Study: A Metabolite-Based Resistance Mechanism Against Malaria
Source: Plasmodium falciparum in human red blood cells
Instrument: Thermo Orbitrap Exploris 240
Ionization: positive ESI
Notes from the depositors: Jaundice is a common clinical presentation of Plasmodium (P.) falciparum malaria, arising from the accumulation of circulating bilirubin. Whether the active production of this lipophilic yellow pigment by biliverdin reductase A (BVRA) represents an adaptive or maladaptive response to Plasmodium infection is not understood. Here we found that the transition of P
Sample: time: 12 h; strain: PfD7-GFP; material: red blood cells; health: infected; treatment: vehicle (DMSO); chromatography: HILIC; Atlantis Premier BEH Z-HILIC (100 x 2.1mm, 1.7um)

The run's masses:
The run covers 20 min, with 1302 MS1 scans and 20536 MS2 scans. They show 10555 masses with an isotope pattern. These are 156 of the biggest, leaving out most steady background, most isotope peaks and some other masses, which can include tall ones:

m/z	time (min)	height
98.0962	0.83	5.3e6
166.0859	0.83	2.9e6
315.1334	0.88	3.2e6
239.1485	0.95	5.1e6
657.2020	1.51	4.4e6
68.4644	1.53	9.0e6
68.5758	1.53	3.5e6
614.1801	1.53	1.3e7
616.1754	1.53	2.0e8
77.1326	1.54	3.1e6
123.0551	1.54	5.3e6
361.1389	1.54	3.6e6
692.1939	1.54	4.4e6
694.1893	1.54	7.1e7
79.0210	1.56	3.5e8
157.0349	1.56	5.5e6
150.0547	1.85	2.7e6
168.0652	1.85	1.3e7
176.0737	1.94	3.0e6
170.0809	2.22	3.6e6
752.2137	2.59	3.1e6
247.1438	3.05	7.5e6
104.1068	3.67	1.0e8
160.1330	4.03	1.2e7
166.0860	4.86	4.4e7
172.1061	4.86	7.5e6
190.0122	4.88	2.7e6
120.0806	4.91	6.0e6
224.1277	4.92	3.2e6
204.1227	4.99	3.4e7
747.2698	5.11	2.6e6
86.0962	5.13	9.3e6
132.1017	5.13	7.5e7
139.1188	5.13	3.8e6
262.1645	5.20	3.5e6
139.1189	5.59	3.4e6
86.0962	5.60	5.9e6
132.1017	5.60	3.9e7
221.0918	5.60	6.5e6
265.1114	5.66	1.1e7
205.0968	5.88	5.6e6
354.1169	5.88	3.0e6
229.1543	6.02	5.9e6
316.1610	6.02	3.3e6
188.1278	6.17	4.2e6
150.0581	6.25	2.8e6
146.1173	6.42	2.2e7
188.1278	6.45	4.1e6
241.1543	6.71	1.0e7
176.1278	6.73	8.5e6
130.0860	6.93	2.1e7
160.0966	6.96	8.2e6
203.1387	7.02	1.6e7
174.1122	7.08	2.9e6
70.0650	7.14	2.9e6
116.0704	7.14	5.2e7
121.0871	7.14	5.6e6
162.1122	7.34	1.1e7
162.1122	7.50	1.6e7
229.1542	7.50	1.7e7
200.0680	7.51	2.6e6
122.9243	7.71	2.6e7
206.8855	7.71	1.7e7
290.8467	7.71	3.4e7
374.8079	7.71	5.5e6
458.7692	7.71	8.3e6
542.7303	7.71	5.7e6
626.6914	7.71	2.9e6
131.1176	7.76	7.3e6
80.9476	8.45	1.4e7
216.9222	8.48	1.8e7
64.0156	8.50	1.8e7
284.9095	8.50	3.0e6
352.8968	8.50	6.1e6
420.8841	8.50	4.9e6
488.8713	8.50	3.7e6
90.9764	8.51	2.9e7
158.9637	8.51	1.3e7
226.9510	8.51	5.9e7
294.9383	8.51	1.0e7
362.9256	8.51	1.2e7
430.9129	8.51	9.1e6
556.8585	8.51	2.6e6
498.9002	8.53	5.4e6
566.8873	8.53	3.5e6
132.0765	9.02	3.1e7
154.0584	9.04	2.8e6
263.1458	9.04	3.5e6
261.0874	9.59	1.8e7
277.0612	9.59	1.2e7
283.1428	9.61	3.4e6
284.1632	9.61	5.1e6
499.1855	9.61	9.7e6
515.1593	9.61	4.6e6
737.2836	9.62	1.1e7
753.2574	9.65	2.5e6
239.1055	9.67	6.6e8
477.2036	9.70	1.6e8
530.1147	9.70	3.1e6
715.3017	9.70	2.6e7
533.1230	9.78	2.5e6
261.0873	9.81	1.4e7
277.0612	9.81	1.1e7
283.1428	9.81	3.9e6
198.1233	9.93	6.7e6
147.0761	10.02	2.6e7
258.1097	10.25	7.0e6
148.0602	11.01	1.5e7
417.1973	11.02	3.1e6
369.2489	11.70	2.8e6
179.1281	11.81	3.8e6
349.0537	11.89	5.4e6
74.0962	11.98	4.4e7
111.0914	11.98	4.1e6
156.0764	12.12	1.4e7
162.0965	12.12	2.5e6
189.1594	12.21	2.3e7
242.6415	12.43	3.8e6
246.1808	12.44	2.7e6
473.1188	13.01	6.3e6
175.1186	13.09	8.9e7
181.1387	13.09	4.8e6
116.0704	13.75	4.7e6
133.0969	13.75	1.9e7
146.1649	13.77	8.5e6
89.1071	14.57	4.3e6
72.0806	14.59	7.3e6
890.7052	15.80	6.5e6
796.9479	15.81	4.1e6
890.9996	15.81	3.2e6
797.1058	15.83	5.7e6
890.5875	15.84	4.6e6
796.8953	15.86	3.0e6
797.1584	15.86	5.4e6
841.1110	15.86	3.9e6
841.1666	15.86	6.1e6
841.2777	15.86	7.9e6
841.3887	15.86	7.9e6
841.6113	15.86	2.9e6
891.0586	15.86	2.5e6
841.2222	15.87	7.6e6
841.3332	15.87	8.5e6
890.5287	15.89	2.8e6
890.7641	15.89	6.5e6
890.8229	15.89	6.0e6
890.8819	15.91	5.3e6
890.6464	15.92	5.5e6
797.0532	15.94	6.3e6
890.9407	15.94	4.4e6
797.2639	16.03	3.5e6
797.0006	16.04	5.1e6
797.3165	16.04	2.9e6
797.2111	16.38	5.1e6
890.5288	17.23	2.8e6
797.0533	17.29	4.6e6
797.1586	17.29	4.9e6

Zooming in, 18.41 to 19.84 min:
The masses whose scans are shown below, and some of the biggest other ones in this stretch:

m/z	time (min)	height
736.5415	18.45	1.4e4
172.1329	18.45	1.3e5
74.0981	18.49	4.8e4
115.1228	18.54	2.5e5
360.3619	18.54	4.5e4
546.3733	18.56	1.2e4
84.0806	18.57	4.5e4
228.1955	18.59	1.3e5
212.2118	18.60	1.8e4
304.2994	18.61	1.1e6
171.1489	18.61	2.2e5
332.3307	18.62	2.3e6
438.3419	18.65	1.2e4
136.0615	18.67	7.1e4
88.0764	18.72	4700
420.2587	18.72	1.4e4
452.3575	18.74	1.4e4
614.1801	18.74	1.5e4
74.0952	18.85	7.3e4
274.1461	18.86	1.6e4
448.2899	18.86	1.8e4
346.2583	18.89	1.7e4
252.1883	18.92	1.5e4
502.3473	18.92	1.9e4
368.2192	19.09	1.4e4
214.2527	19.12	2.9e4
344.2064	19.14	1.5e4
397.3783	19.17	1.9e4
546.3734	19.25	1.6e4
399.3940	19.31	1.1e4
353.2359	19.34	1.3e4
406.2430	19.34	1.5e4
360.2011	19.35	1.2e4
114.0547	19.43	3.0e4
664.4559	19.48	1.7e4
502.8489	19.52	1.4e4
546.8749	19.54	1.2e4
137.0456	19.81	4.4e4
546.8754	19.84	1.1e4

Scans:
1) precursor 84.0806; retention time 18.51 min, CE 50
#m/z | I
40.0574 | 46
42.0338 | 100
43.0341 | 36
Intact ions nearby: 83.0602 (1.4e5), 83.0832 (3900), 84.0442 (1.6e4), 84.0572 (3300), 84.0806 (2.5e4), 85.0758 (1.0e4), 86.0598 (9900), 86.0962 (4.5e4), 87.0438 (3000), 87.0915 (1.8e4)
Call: The ion is C5H10N+. May be an in-source fragment. Estimated probability 1.00.
Peak formulas, by exact mass: m/z 42.0338 C2H4N+ (loss of C3H6)

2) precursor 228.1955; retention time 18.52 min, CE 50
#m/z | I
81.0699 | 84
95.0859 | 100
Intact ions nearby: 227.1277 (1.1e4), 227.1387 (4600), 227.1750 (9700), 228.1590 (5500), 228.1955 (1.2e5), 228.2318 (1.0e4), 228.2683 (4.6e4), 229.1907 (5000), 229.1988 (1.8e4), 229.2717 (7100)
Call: The ion is C13H26NO2+. Estimated probability 1.00.
Peak formulas, by exact mass: m/z 95.0859 C7H11+; m/z 81.0699 C6H9+

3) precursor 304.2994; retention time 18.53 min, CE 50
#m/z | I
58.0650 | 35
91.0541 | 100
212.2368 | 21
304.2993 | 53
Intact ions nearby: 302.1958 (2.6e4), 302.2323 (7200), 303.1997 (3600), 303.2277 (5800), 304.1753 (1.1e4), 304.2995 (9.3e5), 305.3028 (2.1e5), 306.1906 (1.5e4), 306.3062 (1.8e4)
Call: Benzododecinium, CCCCCCCCCCCC[N+](C)(C)Cc1ccccc1 or a close isomer (C21H38N, [M]+). Estimated probability 0.97. Likely class: Benzene and substituted derivatives.
Peak formulas, by exact mass: m/z 304.2993 C21H38N+ (precursor); m/z 212.2368 C14H30N+ (loss of C7H8); m/z 91.0541 C7H7+; m/z 58.0650 C3H8N+

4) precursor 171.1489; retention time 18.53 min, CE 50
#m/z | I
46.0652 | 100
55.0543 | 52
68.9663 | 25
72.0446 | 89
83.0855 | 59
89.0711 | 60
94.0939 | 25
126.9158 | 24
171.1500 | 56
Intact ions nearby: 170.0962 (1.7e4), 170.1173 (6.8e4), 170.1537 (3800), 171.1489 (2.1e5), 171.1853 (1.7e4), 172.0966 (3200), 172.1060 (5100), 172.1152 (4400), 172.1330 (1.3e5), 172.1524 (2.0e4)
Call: 3-Cyclohexyl-1,1-dimethylurea, CN(C)C(=O)NC1CCCCC1; C9H18N2O, [M+H]+. No standard was run. Estimated probability 0.91. Likely class: Organic carbonic acids and derivatives.
Peak formulas, by exact mass: m/z 171.1500 C9H19N2O+ (precursor); m/z 89.0711 C3H9N2O+ (loss of C6H10); m/z 83.0855 C6H11+ (piece *C1CCCCC1); m/z 72.0446 C3H6NO+ (loss of C6H13N); m/z 55.0543 C4H7+; m/z 46.0652 C2H8N+
Structure candidates for C9H18N2O [M+H]+, most likely first: 3-Cyclohexyl-1,1-dimethylurea, CN(C)C(=O)NC1CCCCC1, p=91%; other, p=9%

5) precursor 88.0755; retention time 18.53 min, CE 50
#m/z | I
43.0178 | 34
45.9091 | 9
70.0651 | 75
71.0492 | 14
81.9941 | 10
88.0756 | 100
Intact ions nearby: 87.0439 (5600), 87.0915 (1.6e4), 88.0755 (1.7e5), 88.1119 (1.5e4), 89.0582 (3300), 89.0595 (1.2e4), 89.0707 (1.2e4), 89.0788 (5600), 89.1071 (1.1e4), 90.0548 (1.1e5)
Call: Likely formula C4H9NO ([M+H]+, ion C4H10NO+). Estimated probability 0.95.
Peak formulas, by exact mass: m/z 88.0756 C4H10NO+ (precursor); m/z 71.0492 C4H7O+ (loss of NH3); m/z 70.0651 C4H8N+ (loss of H2O); m/z 43.0178 C2H3O+ (loss of C2H7N)
Structure candidates for C4H9NO [M+H]+, most likely first: 3-aminobutan-2-one, CC(=O)C(C)N, p=23%; 4-iminobutan-2-ol, CC(O)CC=N, p=3%; other, p=74%

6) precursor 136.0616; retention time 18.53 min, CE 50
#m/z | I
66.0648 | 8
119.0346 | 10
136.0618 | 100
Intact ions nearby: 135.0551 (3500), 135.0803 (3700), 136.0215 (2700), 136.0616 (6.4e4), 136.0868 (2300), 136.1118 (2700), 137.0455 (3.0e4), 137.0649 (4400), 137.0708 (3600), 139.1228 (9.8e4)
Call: The ion is C5H6N5+. Estimated probability 1.00.
Peak formulas, by exact mass: m/z 136.0618 C5H6N5+ (precursor); m/z 119.0346 C5H3N4+ (loss of NH3)

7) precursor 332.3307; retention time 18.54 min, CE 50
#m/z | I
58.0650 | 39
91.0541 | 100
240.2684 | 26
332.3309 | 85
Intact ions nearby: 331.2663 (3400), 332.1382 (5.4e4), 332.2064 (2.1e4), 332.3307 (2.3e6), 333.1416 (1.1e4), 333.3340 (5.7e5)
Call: Benzyl-dimethyl-tetradecylammonium, CCCCCCCCCCCCCC[N+](C)(C)Cc1ccccc1 or a close isomer (C23H42N, [M]+). Estimated probability 0.97. Likely class: Benzene and substituted derivatives.
Peak formulas, by exact mass: m/z 332.3309 C23H42N+ (precursor); m/z 240.2684 C16H34N+ (loss of C7H8); m/z 91.0541 C7H7+; m/z 58.0650 C3H8N+

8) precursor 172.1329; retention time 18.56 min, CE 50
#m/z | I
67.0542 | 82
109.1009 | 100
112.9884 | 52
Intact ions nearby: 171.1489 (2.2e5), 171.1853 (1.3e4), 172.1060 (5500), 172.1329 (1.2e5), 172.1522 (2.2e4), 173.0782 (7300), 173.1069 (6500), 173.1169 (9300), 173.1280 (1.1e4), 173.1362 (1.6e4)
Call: The ion is C9H18NO2+. Estimated probability 0.99.
Peak formulas, by exact mass: m/z 109.1009 C8H13+ (loss of CH5NO2); m/z 67.0542 C5H7+

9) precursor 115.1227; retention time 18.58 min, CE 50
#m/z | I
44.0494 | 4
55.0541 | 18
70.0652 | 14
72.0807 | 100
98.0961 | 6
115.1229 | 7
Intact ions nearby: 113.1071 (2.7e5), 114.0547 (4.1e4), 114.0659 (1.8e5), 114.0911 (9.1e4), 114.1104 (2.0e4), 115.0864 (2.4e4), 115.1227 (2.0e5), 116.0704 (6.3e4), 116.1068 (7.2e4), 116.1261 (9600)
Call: Likely formula C6H14N2 ([M+H]+, ion C6H15N2+). Estimated probability 0.74.
Peak formulas, by exact mass: m/z 115.1229 C6H15N2+ (precursor); m/z 98.0961 C6H12N+ (loss of NH3); m/z 72.0807 C4H10N+ (loss of C2H5N); m/z 70.0652 C4H8N+ (loss of C2H7N); m/z 55.0541 C4H7+ (loss of C2H8N2); m/z 44.0494 C2H6N+ (loss of C4H9N)
Structure candidates for C6H14N2 [M+H]+, most likely first: 2,4,5-trimethylimidazolidine, CC1NC(C)C(C)N1, p=5%; 2-methyl-1,3-diazepane, CC1NCCCCN1, p=4%; N'-ethenylbutane-1,4-diamine, C=CNCCCCN, p=4%; 2-(aziridin-1-yl)-2-methylpropan-1-amine, CC(C)(CN)N1CC1, p=3%; other, p=84%

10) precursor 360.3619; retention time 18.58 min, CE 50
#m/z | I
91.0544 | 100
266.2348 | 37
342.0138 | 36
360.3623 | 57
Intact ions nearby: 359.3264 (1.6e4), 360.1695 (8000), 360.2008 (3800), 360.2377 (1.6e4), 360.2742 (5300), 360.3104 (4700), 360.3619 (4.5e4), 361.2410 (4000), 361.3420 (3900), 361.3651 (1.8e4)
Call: The ion is C25H46N+. Estimated probability 0.95. Likely class: Benzene and substituted derivatives.
Peak formulas, by exact mass: m/z 360.3623 C25H46N+ (precursor); m/z 91.0544 C7H7+

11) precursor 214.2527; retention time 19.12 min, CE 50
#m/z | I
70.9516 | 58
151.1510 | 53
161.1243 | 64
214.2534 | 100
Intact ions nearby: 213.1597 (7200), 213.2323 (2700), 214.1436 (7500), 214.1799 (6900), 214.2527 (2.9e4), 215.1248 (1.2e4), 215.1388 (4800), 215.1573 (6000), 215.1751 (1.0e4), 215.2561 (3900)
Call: Ion formula probably C14H32N+. Some main peaks are unassigned, so the spectrum may be mixed.

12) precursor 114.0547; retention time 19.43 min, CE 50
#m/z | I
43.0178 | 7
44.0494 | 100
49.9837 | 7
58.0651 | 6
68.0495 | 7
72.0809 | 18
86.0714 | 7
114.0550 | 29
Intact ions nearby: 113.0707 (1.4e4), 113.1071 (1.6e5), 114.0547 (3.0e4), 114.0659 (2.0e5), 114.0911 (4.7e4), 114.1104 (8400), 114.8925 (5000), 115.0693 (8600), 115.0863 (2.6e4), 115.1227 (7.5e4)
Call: Likely formula C5H7NO2 ([M+H]+, ion C5H8NO2+). Estimated probability 0.84. Likely class: Carboxylic acids and derivatives. The spectrum may be mixed.
Peak formulas, by exact mass: m/z 114.0550 C5H8NO2+ (precursor); m/z 68.0495 C4H6N+ (loss of CH2O2); m/z 58.0651 C3H8N+ (loss of C2O2); m/z 44.0494 C2H6N+ (loss of C3H2O2); m/z 43.0178 C2H3O+ (loss of C3H5NO)
Structure candidates for C5H7NO2 [M+H]+, most likely first: Propargylglycine, C#CCC(N)C(=O)O, p=12%; 2,5-Dihydro-1H-pyrrole-2-carboxylic acid, O=C(O)C1C=CCN1, p=12%; Acetic acid, 2-(prop-2-ynylamino)-, C#CCNCC(=O)O, p=8%; other, p=68%

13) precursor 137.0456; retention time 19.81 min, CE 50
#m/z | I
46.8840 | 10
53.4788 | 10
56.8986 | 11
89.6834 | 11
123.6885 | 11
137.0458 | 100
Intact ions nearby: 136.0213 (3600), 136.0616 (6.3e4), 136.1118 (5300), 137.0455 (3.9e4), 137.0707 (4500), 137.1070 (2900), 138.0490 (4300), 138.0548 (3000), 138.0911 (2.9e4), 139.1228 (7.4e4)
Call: Ion formula probably C5H5N4O+. This scan alone may not settle the call.

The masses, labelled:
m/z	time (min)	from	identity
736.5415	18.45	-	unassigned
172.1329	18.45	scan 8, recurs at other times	C9H18NO2+ (perhaps background, or a peak's tail)
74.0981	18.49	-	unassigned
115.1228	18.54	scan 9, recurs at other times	probably C6H14N2 [M+H]+ (perhaps background, or a peak's tail)
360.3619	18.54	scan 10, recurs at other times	C25H46N+ (perhaps background, or a peak's tail)
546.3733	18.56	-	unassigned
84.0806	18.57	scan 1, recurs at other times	C5H10N+ (perhaps background, or a peak's tail)
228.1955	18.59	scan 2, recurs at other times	C13H26NO2+ (perhaps background, or a peak's tail)
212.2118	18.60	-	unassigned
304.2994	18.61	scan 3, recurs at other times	Benzododecinium or an isomer, C21H38N [M]+, usually a lab contaminant (perhaps background, or a peak's tail)
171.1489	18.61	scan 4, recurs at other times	3-Cyclohexyl-1,1-dimethylurea, C9H18N2O [M+H]+ (perhaps background, or a peak's tail)
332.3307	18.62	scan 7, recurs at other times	Benzyl-dimethyl-tetradecylammonium or an isomer, C23H42N [M]+, usually a lab contaminant (perhaps background, or a peak's tail)
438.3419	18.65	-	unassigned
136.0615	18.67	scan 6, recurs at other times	C5H6N5+ (perhaps background, or a peak's tail)
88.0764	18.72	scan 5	probably C4H9NO [M+H]+
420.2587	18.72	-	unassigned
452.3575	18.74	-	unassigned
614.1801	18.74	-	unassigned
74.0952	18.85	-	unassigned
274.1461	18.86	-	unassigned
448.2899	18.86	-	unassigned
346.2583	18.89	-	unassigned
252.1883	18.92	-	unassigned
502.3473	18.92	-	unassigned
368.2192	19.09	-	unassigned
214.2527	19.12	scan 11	tentatively C14H32N+ (the spectrum may be mixed)
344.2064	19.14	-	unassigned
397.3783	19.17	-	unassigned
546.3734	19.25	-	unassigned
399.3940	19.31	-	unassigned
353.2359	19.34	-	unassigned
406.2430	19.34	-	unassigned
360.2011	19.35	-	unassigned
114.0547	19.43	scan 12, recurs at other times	probably C5H7NO2 [M+H]+ (the spectrum may be mixed) (perhaps background, or a peak's tail)
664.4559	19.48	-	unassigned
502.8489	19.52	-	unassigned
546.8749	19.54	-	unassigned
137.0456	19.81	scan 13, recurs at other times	tentatively C5H5N4O+ (perhaps background, or a peak's tail)
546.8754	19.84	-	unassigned